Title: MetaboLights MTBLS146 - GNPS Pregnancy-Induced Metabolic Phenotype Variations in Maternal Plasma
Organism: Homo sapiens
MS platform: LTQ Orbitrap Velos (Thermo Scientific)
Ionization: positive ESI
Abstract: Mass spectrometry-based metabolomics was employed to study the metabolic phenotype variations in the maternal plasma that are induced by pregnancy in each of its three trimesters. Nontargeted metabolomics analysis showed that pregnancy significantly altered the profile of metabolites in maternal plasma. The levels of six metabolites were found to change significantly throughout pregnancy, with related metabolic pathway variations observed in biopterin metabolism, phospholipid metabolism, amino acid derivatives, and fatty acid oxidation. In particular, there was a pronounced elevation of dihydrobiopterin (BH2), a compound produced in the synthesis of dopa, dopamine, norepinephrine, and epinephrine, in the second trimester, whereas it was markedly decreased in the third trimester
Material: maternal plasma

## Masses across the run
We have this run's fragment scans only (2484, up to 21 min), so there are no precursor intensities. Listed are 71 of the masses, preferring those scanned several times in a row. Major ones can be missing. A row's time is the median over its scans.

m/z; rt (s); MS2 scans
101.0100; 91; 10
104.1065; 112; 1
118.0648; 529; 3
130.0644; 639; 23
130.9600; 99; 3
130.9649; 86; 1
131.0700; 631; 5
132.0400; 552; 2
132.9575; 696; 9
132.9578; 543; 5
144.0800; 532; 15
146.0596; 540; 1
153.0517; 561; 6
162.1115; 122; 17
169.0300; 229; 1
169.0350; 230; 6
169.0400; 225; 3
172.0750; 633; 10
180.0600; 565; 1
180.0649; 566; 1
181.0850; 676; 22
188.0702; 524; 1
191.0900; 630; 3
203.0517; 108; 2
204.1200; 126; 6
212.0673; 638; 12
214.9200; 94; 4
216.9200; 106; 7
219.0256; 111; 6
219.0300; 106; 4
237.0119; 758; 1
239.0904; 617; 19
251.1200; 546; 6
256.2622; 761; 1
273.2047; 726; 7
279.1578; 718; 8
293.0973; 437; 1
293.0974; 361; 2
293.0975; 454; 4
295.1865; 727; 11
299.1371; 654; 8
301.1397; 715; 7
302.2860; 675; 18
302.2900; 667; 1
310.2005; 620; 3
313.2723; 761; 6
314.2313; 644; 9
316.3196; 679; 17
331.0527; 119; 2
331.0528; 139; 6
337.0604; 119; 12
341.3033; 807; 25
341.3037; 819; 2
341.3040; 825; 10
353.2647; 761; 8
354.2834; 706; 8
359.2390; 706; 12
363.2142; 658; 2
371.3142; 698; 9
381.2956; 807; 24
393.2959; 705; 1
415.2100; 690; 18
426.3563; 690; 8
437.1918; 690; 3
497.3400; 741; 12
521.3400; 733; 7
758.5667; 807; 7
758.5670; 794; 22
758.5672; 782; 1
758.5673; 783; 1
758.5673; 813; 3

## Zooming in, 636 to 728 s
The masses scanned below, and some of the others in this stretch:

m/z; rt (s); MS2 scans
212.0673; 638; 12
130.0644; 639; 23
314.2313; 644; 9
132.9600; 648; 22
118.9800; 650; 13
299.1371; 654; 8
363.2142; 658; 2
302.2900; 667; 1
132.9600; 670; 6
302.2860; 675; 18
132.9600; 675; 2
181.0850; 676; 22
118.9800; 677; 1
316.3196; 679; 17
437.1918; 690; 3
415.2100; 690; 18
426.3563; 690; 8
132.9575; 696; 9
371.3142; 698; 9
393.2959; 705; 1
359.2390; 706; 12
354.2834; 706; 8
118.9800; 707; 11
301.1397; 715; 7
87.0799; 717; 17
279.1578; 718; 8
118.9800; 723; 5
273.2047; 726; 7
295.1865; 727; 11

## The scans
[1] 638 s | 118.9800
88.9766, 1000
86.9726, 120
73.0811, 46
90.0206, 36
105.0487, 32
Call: Likely inorganic or metal-containing ion.

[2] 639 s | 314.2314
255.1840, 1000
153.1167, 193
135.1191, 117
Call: Ion formula probably C17H32NO4+. A better scan would help confirm this.

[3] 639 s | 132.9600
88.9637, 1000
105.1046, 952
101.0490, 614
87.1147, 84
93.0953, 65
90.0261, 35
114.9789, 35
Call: Likely inorganic or metal-containing ion. A better scan would help confirm this.

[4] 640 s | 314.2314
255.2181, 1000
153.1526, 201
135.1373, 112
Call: Ion formula probably C17H32NO4+. A better scan would help confirm this.

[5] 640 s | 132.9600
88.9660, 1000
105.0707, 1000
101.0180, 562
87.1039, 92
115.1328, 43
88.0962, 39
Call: Likely inorganic or metal-containing ion. A better scan would help confirm this.

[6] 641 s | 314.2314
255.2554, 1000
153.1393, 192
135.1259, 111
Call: Ion formula probably C17H32NO4+. A better scan would help confirm this. Much of the strong signal is not assigned to this ion.

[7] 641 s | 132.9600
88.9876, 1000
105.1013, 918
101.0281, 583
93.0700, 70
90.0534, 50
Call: Likely inorganic or metal-containing ion. A better scan would help confirm this.

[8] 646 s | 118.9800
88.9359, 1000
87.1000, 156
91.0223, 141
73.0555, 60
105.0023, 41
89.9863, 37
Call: Likely inorganic or metal-containing ion. A better scan would help confirm this.

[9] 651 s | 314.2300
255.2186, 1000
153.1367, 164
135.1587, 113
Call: Ion formula probably C17H32NO4+. A better scan would help confirm this.

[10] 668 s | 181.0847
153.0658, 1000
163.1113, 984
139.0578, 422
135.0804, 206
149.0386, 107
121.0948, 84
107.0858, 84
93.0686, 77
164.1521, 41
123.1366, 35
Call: Ion formula probably C10H13O3+. A better scan would help confirm this. Much of the strong signal is not assigned to this ion.

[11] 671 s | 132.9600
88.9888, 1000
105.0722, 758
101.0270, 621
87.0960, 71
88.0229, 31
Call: Likely inorganic or metal-containing ion. A better scan would help confirm this.

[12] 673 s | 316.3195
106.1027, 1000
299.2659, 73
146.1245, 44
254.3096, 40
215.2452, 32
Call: Ion formula probably C19H42NO2+. A better scan would help confirm this. Much of the strong signal is not assigned to this ion.

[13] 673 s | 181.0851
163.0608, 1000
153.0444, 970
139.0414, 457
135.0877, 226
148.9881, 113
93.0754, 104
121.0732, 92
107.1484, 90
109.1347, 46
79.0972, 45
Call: Ion formula probably C10H13O3+. A better scan would help confirm this. Much of the strong signal is not assigned to this ion.

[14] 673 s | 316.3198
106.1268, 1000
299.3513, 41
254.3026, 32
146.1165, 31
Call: Ion formula probably C19H42NO2+. A better scan would help confirm this. Much of the strong signal is not assigned to this ion.

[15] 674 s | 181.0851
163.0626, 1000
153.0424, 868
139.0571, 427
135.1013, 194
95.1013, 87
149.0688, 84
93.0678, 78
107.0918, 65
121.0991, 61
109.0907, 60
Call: Ion formula probably C10H13O3+. A better scan would help confirm this. Much of the strong signal is not assigned to this ion.

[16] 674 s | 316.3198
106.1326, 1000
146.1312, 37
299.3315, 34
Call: Ion formula probably C19H42NO2+. A better scan would help confirm this. Much of the strong signal is not assigned to this ion.

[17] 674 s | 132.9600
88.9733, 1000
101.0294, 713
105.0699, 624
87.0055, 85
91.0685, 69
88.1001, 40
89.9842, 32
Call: Likely inorganic or metal-containing ion. A better scan would help confirm this.

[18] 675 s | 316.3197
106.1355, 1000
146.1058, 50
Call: Ion formula probably C19H42NO2+. A better scan would help confirm this. Much of the strong signal is not assigned to this ion.

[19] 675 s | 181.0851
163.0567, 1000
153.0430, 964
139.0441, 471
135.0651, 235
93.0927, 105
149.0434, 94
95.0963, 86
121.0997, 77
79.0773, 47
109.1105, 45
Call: Ion formula probably C10H13O3+. A better scan would help confirm this. Much of the strong signal is not assigned to this ion.

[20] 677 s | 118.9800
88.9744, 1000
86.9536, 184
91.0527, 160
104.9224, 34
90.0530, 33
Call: Likely inorganic or metal-containing ion.

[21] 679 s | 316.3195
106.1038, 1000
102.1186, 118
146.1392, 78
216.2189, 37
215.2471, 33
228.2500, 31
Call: Ion formula probably C19H42NO2+. A better scan would help confirm this. Much of the strong signal is not assigned to this ion.

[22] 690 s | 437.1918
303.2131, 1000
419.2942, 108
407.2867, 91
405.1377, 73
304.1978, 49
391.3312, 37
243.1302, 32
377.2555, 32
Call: Ion formula probably C24H30NaO6+. Another ion of the same compound would help confirm this.

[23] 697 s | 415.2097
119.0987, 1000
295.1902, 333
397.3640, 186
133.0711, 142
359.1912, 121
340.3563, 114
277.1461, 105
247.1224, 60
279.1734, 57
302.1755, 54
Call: Ion formula probably C24H31O6+. A better scan would help confirm this. Much of the strong signal is not assigned to this ion.

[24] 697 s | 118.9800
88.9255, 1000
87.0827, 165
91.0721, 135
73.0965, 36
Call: Likely inorganic or metal-containing ion. A better scan would help confirm this.

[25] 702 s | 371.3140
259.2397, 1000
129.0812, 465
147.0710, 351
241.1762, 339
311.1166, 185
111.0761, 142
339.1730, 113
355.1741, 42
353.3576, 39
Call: Ion formula probably C22H43O4+. A better scan would help confirm this. Much of the strong signal is not assigned to this ion.

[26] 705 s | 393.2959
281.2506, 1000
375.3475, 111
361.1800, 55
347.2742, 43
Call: Ion formula probably C22H42NaO4+. Another ion of the same compound would help confirm this. Much of the strong signal is not assigned to this ion.

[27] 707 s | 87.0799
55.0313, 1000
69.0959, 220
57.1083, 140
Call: Ion formula probably C5H11O+. A better scan would help confirm this. Much of the strong signal is not assigned to this ion.

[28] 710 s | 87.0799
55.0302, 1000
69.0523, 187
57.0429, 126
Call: Ion formula C5H11O+; adduct and structure open. A better scan would help confirm this. Much of the strong signal is not assigned to this ion.

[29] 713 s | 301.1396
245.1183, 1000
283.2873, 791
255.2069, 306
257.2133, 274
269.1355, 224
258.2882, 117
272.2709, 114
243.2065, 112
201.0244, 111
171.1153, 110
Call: Ion formula probably C16H22NaO4+. Another ion of the same compound would help confirm this. Much of the strong signal is not assigned to this ion.

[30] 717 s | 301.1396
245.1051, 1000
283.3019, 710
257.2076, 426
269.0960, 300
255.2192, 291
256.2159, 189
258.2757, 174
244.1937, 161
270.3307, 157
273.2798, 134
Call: Ion formula probably C16H22NaO4+. Another ion of the same compound would help confirm this. Much of the strong signal is not assigned to this ion.

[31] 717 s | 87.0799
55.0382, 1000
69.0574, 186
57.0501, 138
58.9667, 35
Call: Ion formula probably C5H11O+. A better scan would help confirm this. Much of the strong signal is not assigned to this ion.

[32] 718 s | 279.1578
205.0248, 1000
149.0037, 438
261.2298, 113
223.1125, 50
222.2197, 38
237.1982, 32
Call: Ion formula C16H23O4+; adduct and structure open. A better scan would help confirm this. Much of the strong signal is not assigned to this ion.

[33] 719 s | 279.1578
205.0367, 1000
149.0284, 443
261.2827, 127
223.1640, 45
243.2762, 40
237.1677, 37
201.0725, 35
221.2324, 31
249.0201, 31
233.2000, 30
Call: Ion formula C16H23O4+; adduct and structure open. A better scan would help confirm this. Much of the strong signal is not assigned to this ion.

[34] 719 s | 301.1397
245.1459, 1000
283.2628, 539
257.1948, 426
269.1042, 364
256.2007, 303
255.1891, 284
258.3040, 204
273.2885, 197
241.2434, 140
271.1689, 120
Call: Ion formula C16H22NaO4+; adduct and structure open. Another ion of the same compound would help confirm this. Much of the strong signal is not assigned to this ion.

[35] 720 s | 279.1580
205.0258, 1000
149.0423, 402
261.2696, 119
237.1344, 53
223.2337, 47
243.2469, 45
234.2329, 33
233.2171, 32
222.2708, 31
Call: Ion formula probably C16H23O4+. A better scan would help confirm this. Much of the strong signal is not assigned to this ion.

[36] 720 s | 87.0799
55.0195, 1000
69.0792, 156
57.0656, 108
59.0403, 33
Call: Ion formula probably C5H11O+. A better scan would help confirm this. Much of the strong signal is not assigned to this ion.

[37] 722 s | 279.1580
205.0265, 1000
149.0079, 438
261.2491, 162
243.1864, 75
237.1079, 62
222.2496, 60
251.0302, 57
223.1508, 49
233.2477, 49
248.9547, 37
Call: Ion formula probably C16H23O4+. A better scan would help confirm this. Much of the strong signal is not assigned to this ion.

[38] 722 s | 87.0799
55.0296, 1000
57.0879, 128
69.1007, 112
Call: Ion formula C5H11O+; adduct and structure open. A better scan would help confirm this. Much of the strong signal is not assigned to this ion.

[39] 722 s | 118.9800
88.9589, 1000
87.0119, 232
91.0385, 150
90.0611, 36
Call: Likely inorganic or metal-containing ion. A better scan would help confirm this.

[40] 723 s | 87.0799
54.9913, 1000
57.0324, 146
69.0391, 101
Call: Ion formula probably C5H11O+. A better scan would help confirm this. Much of the strong signal is not assigned to this ion.

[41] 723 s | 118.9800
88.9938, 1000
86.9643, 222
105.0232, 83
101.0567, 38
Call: Likely inorganic or metal-containing ion. A better scan would help confirm this.

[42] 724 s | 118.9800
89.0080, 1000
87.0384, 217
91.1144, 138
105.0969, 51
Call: Likely inorganic or metal-containing ion. A better scan would help confirm this.

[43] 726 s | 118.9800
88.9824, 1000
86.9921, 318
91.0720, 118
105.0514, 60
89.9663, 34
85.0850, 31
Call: Likely inorganic or metal-containing ion. A better scan would help confirm this.

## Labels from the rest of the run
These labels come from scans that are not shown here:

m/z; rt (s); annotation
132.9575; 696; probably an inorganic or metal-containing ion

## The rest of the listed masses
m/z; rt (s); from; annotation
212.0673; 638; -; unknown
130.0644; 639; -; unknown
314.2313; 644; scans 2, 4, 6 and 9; tentatively C17H32NO4+
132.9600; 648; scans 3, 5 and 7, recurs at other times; probably an inorganic or metal-containing ion (perhaps background, or a peak's tail)
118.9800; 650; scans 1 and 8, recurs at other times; probably an inorganic or metal-containing ion (perhaps background, or a peak's tail)
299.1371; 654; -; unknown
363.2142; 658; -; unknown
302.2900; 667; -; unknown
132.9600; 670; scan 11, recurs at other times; probably an inorganic or metal-containing ion (perhaps background, or a peak's tail)
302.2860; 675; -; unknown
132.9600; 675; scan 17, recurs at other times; probably an inorganic or metal-containing ion (perhaps background, or a peak's tail)
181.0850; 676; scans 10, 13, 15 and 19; tentatively C10H13O3+ (the spectrum may be mixed)
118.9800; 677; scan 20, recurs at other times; probably an inorganic or metal-containing ion (perhaps background, or a peak's tail)
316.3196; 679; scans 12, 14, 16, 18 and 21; tentatively C19H42NO2+ (the spectrum may be mixed)
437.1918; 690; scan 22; tentatively C24H30NaO6+
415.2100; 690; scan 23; tentatively C24H31O6+ (the spectrum may be mixed)
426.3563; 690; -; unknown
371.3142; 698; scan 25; tentatively C22H43O4+ (the spectrum may be mixed)
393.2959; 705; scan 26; tentatively C22H42NaO4+ (the spectrum may be mixed)
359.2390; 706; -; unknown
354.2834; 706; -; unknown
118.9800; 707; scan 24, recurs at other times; probably an inorganic or metal-containing ion (perhaps background, or a peak's tail)
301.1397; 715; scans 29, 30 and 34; tentatively C16H22NaO4+ (the spectrum may be mixed)
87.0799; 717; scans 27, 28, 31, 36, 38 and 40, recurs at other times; tentatively C5H11O+ (the spectrum may be mixed) (perhaps background, or a peak's tail)
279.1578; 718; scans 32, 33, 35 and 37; probably C16H23O4+ (the spectrum may be mixed)
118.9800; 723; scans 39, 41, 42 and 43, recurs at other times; probably an inorganic or metal-containing ion (perhaps background, or a peak's tail)
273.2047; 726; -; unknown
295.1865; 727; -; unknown